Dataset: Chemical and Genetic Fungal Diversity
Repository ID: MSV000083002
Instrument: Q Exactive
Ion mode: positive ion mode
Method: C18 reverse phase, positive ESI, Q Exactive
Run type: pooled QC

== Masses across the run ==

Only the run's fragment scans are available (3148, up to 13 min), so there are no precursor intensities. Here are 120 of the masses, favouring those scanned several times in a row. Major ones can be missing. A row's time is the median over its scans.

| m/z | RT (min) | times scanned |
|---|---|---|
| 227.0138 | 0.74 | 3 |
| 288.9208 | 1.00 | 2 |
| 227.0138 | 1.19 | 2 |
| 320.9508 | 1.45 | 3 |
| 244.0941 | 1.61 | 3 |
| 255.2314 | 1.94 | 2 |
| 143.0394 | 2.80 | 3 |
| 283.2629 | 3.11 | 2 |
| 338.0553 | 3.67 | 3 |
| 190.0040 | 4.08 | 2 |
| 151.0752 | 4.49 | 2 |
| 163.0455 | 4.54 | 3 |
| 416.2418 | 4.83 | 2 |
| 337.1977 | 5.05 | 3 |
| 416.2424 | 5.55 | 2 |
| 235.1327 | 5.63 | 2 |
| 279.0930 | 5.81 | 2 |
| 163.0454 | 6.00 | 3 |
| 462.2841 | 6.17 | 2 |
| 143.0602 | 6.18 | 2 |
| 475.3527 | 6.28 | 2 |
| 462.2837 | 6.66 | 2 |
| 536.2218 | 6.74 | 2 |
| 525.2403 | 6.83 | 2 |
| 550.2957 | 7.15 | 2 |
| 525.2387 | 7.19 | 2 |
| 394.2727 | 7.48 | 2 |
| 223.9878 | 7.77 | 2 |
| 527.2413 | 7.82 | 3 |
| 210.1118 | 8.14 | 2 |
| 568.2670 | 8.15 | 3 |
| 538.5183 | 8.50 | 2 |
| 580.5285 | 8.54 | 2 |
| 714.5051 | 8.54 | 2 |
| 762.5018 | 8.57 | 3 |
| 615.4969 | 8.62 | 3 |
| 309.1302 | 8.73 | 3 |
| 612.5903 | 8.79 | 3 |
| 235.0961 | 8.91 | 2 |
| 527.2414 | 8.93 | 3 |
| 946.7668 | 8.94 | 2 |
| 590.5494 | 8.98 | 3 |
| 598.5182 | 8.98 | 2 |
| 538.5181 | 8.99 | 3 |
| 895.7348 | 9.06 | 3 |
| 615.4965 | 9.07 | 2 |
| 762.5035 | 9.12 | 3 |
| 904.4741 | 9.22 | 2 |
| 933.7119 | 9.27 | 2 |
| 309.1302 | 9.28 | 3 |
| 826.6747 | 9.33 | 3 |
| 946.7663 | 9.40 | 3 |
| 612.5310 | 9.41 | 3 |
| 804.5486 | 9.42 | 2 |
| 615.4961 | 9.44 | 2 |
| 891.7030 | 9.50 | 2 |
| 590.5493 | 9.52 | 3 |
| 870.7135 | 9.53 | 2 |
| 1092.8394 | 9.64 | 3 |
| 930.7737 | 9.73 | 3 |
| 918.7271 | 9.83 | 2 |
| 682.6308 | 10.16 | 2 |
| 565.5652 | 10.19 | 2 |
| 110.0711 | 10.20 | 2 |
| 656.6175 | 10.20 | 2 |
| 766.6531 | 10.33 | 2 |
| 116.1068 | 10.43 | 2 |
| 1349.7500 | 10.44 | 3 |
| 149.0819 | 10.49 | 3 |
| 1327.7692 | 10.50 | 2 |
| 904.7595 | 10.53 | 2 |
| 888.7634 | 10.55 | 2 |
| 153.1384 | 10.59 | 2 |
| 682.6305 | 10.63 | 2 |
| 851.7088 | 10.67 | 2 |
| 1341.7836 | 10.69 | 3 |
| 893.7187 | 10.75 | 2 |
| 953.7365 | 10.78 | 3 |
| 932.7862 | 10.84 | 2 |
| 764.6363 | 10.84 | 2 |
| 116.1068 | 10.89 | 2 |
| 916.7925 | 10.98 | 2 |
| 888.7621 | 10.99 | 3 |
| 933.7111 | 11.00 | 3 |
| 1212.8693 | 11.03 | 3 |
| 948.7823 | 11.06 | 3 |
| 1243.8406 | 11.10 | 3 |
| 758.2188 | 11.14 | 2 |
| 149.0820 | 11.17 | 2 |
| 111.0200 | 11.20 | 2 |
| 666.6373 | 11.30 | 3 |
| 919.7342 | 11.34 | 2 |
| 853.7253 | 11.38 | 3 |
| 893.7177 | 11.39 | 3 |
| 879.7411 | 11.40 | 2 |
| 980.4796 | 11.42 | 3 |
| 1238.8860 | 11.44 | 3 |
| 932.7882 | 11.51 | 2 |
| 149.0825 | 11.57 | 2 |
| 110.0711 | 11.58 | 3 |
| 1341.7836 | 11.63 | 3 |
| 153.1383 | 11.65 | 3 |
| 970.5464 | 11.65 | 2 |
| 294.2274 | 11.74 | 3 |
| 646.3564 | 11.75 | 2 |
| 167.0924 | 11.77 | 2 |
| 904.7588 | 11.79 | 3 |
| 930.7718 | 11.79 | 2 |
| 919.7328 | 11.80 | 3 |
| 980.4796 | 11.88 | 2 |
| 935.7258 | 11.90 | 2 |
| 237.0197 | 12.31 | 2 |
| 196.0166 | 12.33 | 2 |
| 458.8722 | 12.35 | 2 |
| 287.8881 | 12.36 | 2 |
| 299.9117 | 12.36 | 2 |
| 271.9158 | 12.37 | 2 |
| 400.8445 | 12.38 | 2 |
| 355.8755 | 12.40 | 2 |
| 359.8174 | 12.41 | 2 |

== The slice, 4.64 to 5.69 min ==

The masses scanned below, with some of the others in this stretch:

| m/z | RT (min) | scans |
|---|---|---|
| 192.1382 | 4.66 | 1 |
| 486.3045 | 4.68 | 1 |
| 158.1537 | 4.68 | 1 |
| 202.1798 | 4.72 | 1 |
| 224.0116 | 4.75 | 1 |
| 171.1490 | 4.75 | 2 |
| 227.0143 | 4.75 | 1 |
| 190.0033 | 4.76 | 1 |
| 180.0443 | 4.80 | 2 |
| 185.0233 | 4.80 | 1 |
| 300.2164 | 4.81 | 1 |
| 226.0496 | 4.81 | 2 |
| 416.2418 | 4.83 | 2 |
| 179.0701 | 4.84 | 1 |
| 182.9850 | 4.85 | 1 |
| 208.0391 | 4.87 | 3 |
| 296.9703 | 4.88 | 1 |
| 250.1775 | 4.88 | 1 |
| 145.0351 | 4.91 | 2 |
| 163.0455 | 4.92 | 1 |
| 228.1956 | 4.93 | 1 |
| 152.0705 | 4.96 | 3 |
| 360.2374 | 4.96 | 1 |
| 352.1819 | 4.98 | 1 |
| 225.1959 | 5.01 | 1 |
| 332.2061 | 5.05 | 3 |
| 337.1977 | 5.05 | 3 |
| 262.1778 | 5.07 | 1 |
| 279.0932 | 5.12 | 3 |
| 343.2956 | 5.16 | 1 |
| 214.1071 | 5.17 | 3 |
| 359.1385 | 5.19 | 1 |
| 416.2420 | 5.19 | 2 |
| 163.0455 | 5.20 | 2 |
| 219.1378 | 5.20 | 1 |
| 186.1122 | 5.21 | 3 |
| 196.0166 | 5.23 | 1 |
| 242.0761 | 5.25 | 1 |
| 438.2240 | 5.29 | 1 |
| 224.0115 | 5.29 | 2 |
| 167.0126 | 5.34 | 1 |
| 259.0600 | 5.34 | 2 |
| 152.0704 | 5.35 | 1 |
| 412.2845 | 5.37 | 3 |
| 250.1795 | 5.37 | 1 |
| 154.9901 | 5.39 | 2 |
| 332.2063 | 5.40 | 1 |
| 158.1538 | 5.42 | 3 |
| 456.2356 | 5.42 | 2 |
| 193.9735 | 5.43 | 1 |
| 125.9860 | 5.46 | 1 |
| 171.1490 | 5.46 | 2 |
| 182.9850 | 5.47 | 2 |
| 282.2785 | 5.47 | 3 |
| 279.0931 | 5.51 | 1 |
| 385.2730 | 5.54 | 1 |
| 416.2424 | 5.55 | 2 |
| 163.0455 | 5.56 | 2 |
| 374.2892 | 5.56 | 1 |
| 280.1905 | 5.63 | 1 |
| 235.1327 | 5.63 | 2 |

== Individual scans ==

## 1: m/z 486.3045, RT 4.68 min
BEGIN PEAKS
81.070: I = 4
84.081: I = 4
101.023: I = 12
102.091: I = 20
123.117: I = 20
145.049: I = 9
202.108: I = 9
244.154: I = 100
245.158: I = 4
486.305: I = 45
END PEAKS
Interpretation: Best ion formula, uncertain: C25H44NO8+. Estimated probability 0.73.
Ranked candidates for C25H43NO8 [M+H]+:
- CC(C)OC(=O)CCC(=O)OCCN1C(C)(C)CC(OC(=O)CCC(=O)OC(C)C)CC1(C)C (in silico): 0.11
- something else: 0.89
Peaks:
- 84.081 C5H10N+
- 101.023 C4H5O3+
- 102.091 C5H12NO+
- 123.117 C9H15+
- 145.049 C6H9O4+
- 202.108 C9H16NO4+
- 244.154 C12H22NO4+
- 486.305 C25H44NO8+ precursor

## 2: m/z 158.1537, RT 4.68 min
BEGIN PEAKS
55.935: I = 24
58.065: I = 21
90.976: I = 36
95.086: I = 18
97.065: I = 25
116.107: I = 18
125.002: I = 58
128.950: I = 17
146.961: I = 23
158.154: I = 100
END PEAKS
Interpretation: Best ion formula, uncertain: C9H20NO+.

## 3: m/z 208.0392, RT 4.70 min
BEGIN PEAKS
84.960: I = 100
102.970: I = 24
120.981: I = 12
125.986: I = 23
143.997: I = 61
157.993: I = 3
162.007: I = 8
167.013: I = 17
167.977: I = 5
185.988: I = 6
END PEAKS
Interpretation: Probably not a sample metabolite as such: calcium adduct ion, CaC7H10N3O2+. Estimated probability 0.63.

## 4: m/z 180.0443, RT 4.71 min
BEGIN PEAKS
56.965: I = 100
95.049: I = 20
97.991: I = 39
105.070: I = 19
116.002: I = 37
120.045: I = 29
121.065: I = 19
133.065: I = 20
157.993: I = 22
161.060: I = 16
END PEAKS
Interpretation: Small ions: 105.070 C8H9+.

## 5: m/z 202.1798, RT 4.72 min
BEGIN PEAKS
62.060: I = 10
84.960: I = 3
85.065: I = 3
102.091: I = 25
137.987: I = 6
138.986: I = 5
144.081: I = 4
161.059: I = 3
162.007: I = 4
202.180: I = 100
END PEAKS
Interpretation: Tentatively 4-Hydroxy-1-(2-hydroxyethyl)-2,2,6,6-tetramethylpiperidine, CC1(C)CC(O)CC(C)(C)N1CCO (C11H23NO2, [M+H]+). Estimated probability 0.51.
Ranked candidates for C11H23NO2 [M+H]+:
- 4-Hydroxy-1-(2-hydroxyethyl)-2,2,6,6-tetramethylpiperidine, CC1(C)CC(O)CC(C)(C)N1CCO: 0.51
- 1-hydroxy-2,2,6-trimethyl-6-propylpiperidin-4-ol, CCCC1(C)CC(O)CC(C)(C)N1O: 0.06
- 1-(2-hydroxyethyl)-2,2,5,5-tetramethylpiperidin-4-ol, CC1(C)CN(CCO)C(C)(C)CC1O: 0.06
- 1-(methoxymethyl)-2,2,6,6-tetramethylpiperidin-4-ol, COCN1C(C)(C)CC(O)CC1(C)C: 0.03
- something else: 0.34
Peaks:
- 62.060 C2H8NO+
- 85.065 C5H9O+
- 102.091 C5H12NO+
- 202.180 C11H24NO2+ precursor

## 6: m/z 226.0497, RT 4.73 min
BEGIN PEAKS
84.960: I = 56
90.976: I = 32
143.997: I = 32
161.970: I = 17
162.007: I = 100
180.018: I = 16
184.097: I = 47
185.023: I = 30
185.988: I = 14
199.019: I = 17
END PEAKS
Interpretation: Not annotated.

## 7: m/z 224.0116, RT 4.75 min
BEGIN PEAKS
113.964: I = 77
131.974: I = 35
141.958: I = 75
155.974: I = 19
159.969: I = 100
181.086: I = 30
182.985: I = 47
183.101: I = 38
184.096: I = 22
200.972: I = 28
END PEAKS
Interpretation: Probably not a sample metabolite as such: iron adduct ion, FeC7H10N3O2+. Estimated probability 0.90.

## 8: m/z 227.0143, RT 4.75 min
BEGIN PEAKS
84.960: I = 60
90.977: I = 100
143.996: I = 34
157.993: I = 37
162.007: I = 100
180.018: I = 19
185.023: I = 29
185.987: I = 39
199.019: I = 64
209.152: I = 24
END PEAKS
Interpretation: Mass differences fit CO to 199.019.

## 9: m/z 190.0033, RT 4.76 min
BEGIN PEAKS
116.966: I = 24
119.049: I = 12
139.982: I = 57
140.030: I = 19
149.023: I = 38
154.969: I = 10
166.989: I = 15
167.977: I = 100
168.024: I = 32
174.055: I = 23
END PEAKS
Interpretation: Reads as inorganic or metal-containing ion. Estimated probability 0.80.

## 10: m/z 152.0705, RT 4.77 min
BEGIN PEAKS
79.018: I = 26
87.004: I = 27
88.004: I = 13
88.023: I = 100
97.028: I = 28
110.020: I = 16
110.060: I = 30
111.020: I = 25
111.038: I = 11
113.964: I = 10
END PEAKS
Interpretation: Likely formula C8H9NO2 ([M+H]+, ion C8H10NO2+). Much of the strong signal is not assigned to this ion.

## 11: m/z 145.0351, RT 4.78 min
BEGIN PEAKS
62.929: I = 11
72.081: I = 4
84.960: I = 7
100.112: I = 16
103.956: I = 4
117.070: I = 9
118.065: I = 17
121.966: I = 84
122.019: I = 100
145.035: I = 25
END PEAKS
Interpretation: Not annotated.

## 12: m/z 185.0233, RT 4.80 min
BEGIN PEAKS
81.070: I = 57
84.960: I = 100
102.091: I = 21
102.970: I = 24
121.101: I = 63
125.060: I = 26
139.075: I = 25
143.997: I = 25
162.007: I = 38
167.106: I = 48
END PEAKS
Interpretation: Probably not a sample metabolite as such: calcium adduct ion, CaC5H9N2O3+. This scan alone may not settle the call. Estimated probability 0.91.

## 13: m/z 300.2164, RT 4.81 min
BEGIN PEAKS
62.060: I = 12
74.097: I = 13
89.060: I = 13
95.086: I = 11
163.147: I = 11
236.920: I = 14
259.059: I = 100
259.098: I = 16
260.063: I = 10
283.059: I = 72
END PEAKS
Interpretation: Ion formula C16H30NO4+; adduct and structure open. This scan alone may not settle the call. Much of the strong signal is not assigned to this ion.

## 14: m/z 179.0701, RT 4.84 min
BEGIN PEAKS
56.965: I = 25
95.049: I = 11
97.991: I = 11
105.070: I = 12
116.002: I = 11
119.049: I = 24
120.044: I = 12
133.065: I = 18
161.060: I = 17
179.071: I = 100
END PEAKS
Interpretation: Likely formula C10H10O3 ([M+H]+, ion C10H11O3+). Estimated probability 0.87.
Peaks:
- 95.049 C6H7O+ (C4H4O2 lost)
- 105.070 C8H9+ (C2H2O3 lost)
- 119.049 C8H7O+ (C2H4O2 lost)
- 133.065 C9H9O+ (CH2O2 lost)
- 161.060 C10H9O2+ (H2O lost)
- 179.071 C10H11O3+ precursor

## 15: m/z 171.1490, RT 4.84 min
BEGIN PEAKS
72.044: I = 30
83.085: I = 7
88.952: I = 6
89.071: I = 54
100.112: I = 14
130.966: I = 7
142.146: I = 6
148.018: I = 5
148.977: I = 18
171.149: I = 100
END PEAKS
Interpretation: Likely formula C9H18N2O ([M+H]+, ion C9H19N2O+). Estimated probability 0.85.
Peaks:
- 72.044 C3H6NO+ (C6H13N lost)
- 83.085 C6H11+ (C3H8N2O lost)
- 89.071 C3H9N2O+ (C6H10 lost)
- 100.112 C6H14N+ (C3H5NO lost)
- 171.149 C9H19N2O+ precursor

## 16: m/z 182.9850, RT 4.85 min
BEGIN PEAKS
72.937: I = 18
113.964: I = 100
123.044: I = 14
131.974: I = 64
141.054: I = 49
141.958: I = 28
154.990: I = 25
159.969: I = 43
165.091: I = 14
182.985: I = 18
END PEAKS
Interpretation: Probably not a sample metabolite as such: iron adduct ion, FeC5H7N2O2+. Estimated probability 0.80.

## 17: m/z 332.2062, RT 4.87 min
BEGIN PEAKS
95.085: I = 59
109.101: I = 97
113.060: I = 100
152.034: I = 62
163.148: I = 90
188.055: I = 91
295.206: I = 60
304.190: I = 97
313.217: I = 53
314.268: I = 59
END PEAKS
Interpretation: Best ion formula, uncertain: C16H30NO6+. This scan alone may not settle the call. Estimated probability 0.77.
Peaks:
- 95.085 C7H11+
- 109.101 C8H13+
- 113.060 C6H9O2+
- 152.034 C7H6NO3+
- 163.148 C12H19+
- 188.055 C7H10NO5+

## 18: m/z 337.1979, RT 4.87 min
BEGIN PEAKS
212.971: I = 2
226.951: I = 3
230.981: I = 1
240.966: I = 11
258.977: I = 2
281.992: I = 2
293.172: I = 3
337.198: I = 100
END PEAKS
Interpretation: Ion formula C17H30NaO5+; adduct and structure open. This scan alone may not settle the call.

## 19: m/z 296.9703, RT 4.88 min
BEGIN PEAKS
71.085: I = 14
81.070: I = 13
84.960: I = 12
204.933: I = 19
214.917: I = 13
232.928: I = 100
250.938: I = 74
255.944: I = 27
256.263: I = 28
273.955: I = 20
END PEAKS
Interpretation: Reads as inorganic or metal-containing ion. Estimated probability 0.80.

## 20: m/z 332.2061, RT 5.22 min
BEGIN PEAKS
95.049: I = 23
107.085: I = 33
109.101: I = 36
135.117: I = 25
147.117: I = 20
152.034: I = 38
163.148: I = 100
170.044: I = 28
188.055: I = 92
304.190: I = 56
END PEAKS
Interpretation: Best ion formula, uncertain: C16H30NO6+. This scan alone may not settle the call. Estimated probability 0.80.
Peaks:
- 95.049 C6H7O+
- 107.085 C8H11+
- 109.101 C8H13+
- 135.117 C10H15+
- 147.117 C11H15+
- 152.034 C7H6NO3+
- 163.148 C12H19+
- 170.044 C7H8NO4+
- 188.055 C7H10NO5+

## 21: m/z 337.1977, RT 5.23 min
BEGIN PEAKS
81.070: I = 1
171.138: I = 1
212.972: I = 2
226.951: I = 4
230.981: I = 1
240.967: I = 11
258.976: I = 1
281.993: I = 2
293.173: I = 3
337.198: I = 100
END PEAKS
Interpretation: Small ions: 171.138 C10H19O2+, 81.070 C6H9+.

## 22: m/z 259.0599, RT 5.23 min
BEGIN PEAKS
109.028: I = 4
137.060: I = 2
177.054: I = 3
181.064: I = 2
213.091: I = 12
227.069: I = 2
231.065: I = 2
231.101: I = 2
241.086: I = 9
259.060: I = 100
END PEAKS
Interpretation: Best ion formula, uncertain: C14H11O5+.

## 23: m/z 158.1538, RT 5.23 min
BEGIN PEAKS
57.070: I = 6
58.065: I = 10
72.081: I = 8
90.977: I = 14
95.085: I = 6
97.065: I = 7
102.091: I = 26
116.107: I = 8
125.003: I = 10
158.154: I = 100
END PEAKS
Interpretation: Best ion formula, uncertain: C9H20NO+. Estimated probability 0.84.
Peaks:
- 57.070 C4H9+
- 58.065 C3H8N+
- 72.081 C4H10N+ (C5H10O lost)
- 95.085 C7H11+
- 102.091 C5H12NO+ (C4H8 lost)
- 116.107 C6H14NO+ (C3H6 lost)
- 158.154 C9H20NO+ precursor

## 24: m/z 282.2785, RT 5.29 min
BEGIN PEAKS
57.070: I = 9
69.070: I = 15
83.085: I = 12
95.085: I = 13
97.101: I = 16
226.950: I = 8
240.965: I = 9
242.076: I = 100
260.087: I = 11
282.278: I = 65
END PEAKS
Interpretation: Ion formula C18H36NO+; adduct and structure open.

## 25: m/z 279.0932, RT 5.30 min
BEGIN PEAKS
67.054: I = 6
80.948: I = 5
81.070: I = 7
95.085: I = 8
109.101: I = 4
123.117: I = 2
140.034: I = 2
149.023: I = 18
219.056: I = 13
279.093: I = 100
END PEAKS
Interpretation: Best ion formula, uncertain: C18H16OP+.

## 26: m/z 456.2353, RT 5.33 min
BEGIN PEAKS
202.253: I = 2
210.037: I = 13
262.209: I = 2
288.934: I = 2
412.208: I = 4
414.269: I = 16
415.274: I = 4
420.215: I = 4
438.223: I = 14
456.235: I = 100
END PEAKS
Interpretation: Best ion formula, uncertain: C24H35NNaO6+. This ion alone may not settle the call. Estimated probability 0.69.
Peaks:
- 210.037 C7H9NNaO5+
- 412.208 C22H31NNaO5+ (C2H4O lost)
- 438.223 C24H33NNaO5+ (H2O lost)
- 456.235 C24H35NNaO6+ precursor

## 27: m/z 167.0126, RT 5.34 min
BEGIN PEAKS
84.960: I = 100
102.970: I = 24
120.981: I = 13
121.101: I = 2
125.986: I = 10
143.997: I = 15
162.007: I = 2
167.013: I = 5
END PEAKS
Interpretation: Reads as inorganic or metal-containing ion. Estimated probability 0.80.

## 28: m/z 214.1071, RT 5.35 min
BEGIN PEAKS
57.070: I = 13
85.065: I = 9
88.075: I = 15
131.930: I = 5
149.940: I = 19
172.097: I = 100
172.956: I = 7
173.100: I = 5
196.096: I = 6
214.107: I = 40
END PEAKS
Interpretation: Likely formula C10H15NO4 ([M+H]+, ion C10H16NO4+). Estimated probability 0.86.
Peaks:
- 57.070 C4H9+
- 85.065 C5H9O+
- 88.075 C4H10NO+
- 172.097 C8H14NO3+ (C2H2O lost)
- 214.107 C10H16NO4+ precursor

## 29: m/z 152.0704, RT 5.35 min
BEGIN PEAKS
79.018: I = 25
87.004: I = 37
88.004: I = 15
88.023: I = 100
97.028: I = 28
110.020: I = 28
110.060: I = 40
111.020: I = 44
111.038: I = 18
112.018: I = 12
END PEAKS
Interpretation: Likely formula C8H9NO2 ([M+H]+, ion C8H10NO2+). Much of the strong signal is not assigned to this ion.

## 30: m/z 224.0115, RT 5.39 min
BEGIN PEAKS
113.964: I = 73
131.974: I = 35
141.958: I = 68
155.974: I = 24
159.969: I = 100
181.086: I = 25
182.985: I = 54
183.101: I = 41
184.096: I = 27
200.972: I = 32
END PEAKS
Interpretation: Probably not a sample metabolite as such: iron adduct ion, FeC7H10N3O2+. Estimated probability 0.90.

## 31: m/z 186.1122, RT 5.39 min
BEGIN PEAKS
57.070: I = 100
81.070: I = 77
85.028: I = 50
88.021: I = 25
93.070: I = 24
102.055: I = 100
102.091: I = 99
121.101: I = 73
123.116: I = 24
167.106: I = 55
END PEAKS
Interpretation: Likely formula C9H15NO3 ([M+H]+, ion C9H16NO3+). Estimated probability 0.81.
Ranked candidates for C9H15NO3 [M+H]+:
- CC(=O)CC(=O)NC(=O)CC(C)C (in silico): 0.07
- 2-methyl-N-(3-oxobutanoyl)butanamide, CCC(C)C(=O)NC(=O)CC(C)=O: 0.06
- N-(3-oxobutanoyl)pentanamide, CCCCC(=O)NC(=O)CC(C)=O: 0.04
- something else: 0.83
Peaks:
- 57.070 C4H9+
- 81.070 C6H9+
- 85.028 C4H5O2+
- 93.070 C7H9+ (C2H7NO3 lost)
- 102.055 C4H8NO2+ (C5H8O lost)
- 102.091 C5H12NO+ (C4H4O2 lost)

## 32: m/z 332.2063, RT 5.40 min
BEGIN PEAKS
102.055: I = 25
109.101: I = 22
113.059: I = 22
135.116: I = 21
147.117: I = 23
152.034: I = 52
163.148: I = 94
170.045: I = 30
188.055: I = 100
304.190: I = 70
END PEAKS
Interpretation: Small ions: 163.148 C12H19+, 147.117 C11H15+, 135.116 C10H15+, 113.059 C6H9O2+, 109.101 C8H13+, 102.055 C4H8NO2+.

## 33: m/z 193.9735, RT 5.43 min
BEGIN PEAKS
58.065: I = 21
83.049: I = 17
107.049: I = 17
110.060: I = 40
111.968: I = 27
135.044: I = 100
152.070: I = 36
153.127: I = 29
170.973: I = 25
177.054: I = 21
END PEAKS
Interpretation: Unknown.

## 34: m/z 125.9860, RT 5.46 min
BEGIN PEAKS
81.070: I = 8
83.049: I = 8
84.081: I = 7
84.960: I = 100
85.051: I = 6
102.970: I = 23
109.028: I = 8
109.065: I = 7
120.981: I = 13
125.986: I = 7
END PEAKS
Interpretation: Probably not a sample metabolite as such: calcium adduct ion, CaC3H4NO2+. Estimated probability 0.65.

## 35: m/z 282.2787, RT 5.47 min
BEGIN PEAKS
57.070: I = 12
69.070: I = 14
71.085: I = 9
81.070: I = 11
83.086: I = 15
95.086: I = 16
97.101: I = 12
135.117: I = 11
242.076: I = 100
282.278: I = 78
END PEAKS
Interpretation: Ion formula C18H36NO+; adduct and structure open.

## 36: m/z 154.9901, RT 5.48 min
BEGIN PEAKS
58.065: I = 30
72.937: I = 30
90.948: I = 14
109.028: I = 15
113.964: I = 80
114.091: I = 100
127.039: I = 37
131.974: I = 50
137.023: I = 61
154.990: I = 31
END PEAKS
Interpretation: Probably not a sample metabolite as such: iron adduct ion, FeC4H7N2O+. Estimated probability 0.93.

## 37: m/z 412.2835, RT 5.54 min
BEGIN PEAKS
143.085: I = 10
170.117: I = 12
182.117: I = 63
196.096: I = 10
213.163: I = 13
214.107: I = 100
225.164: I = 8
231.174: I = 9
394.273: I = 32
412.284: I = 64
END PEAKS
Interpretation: Ion formula C26H38NO3+; adduct and structure open. Estimated probability 0.99.
Peaks:
- 143.085 C11H11+
- 170.117 C9H16NO2+
- 182.117 C10H16NO2+
- 196.096 C10H14NO3+
- 213.163 C16H21+
- 225.164 C17H21+
- 231.174 C16H23O+
- 394.273 C26H36NO2+ (H2O lost)
- 412.284 C26H38NO3+ precursor

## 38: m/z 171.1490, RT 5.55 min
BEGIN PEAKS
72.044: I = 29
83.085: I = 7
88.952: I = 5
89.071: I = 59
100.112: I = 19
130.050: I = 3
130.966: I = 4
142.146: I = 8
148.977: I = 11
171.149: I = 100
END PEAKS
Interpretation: Tentatively 3-Cyclohexyl-1,1-dimethylurea, CN(C)C(=O)NC1CCCCC1 (C9H18N2O, [M+H]+). Estimated probability 0.62.
Ranked candidates for C9H18N2O [M+H]+:
- 3-Cyclohexyl-1,1-dimethylurea, CN(C)C(=O)NC1CCCCC1: 0.62
- something else: 0.38
Peaks:
- 72.044 C3H6NO+ (C6H13N lost)
- 83.085 C6H11+ (C3H8N2O lost)
- 89.071 C3H9N2O+ (C6H10 lost)
- 100.112 C6H14N+ (C3H5NO lost)
- 171.149 C9H19N2O+ precursor

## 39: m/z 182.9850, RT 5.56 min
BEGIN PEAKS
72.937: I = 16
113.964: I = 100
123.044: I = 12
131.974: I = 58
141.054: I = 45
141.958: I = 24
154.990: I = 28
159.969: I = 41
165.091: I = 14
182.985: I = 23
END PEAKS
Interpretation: Probably not a sample metabolite as such: iron adduct ion, FeC5H7N2O2+. Estimated probability 0.80.

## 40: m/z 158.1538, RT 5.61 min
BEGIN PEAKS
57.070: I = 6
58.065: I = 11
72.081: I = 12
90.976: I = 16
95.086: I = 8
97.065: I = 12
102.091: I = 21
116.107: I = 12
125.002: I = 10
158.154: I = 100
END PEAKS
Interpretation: Likely formula C9H19NO ([M+H]+, ion C9H20NO+). Estimated probability 0.72.
Peaks:
- 57.070 C4H9+
- 58.065 C3H8N+
- 72.081 C4H10N+ (C5H10O lost)
- 95.086 C7H11+
- 102.091 C5H12NO+ (C4H8 lost)
- 116.107 C6H14NO+ (C3H6 lost)
- 158.154 C9H20NO+ precursor

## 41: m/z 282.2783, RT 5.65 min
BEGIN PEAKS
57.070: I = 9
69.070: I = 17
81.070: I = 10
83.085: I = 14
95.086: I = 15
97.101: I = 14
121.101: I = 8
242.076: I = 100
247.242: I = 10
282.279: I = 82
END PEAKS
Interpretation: Ion formula C18H36NO+; adduct and structure open.

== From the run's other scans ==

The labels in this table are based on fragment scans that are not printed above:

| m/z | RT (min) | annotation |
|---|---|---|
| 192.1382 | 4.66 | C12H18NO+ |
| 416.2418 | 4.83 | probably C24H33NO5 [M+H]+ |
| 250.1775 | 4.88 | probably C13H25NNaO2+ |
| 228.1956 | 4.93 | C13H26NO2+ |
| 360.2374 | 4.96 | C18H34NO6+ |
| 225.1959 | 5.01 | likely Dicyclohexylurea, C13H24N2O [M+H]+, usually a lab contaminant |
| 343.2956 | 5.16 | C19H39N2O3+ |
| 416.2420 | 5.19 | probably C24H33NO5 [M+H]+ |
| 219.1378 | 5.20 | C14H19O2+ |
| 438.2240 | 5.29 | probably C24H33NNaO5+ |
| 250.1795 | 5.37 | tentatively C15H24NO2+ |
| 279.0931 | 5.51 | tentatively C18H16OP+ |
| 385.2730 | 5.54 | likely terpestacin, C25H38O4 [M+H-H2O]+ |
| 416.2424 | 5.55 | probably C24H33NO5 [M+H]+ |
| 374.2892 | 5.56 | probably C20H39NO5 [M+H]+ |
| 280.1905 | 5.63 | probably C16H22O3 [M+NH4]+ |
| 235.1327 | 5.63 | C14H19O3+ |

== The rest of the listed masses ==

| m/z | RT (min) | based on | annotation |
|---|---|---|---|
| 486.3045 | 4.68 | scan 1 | tentatively C25H44NO8+ |
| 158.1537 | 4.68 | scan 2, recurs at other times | tentatively C9H20NO+ (perhaps background, or a peak's tail) |
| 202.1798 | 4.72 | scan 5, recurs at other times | tentatively 4-Hydroxy-1-(2-hydroxyethyl)-2,2,6,6-tetramethylpiperidine, C11H23NO2 [M+H]+, usually a lab contaminant (perhaps background, or a peak's tail) |
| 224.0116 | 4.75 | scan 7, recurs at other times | probably an iron adduct ion (perhaps background, or a peak's tail) |
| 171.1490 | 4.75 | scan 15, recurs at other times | probably C9H18N2O [M+H]+ (perhaps background, or a peak's tail) |
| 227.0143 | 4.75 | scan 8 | unknown |
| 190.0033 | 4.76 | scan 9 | probably an inorganic or metal-containing ion |
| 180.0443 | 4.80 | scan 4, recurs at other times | unknown (perhaps background, or a peak's tail) |
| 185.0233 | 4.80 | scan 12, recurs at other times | probably a calcium adduct ion (perhaps background, or a peak's tail) |
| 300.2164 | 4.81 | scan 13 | probably C16H30NO4+ (the spectrum may be mixed) |
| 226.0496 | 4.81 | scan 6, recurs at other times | unknown (perhaps background, or a peak's tail) |
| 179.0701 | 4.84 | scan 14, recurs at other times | probably C10H10O3 [M+H]+ (perhaps background, or a peak's tail) |
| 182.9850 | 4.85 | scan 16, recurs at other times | probably an iron adduct ion (perhaps background, or a peak's tail) |
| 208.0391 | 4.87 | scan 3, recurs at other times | probably a calcium adduct ion (perhaps background, or a peak's tail) |
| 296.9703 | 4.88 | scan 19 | probably an inorganic or metal-containing ion |
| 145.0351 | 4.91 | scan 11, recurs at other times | unknown (perhaps background, or a peak's tail) |
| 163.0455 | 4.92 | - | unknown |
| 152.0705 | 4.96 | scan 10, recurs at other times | probably C8H9NO2 [M+H]+ (the spectrum may be mixed) (perhaps background, or a peak's tail) |
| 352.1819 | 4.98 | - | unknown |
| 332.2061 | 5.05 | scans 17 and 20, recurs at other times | tentatively C16H30NO6+ (perhaps background, or a peak's tail) |
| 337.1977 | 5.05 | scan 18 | probably C17H30NaO5+ |
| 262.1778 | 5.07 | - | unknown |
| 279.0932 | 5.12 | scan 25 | tentatively C18H16OP+ |
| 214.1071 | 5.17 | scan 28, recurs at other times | probably C10H15NO4 [M+H]+ (perhaps background, or a peak's tail) |
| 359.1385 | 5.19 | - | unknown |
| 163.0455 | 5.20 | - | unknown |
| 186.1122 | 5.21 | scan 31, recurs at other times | probably C9H15NO3 [M+H]+ (perhaps background, or a peak's tail) |
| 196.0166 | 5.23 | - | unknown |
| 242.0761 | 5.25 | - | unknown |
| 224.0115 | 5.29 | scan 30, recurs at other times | probably an iron adduct ion (perhaps background, or a peak's tail) |
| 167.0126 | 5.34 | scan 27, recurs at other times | probably an inorganic or metal-containing ion (perhaps background, or a peak's tail) |
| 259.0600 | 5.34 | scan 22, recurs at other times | tentatively C14H11O5+ (perhaps background, or a peak's tail) |
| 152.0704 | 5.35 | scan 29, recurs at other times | probably C8H9NO2 [M+H]+ (the spectrum may be mixed) (perhaps background, or a peak's tail) |
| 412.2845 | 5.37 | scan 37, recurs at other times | C26H38NO3+ (perhaps background, or a peak's tail) |
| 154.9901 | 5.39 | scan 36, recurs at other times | probably an iron adduct ion (perhaps background, or a peak's tail) |
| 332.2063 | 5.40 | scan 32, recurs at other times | unknown (perhaps background, or a peak's tail) |
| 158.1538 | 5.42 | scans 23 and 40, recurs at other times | probably C9H19NO [M+H]+ (perhaps background, or a peak's tail) |
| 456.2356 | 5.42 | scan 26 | tentatively C24H35NNaO6+ |
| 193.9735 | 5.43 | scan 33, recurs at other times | unknown (perhaps background, or a peak's tail) |
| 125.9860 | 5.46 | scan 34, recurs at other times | probably a calcium adduct ion (perhaps background, or a peak's tail) |
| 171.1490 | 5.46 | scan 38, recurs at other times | tentatively 3-Cyclohexyl-1,1-dimethylurea, C9H18N2O [M+H]+ (perhaps background, or a peak's tail) |
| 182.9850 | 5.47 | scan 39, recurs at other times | probably an iron adduct ion (perhaps background, or a peak's tail) |
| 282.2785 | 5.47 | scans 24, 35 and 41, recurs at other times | probably C18H36NO+ (perhaps background, or a peak's tail) |
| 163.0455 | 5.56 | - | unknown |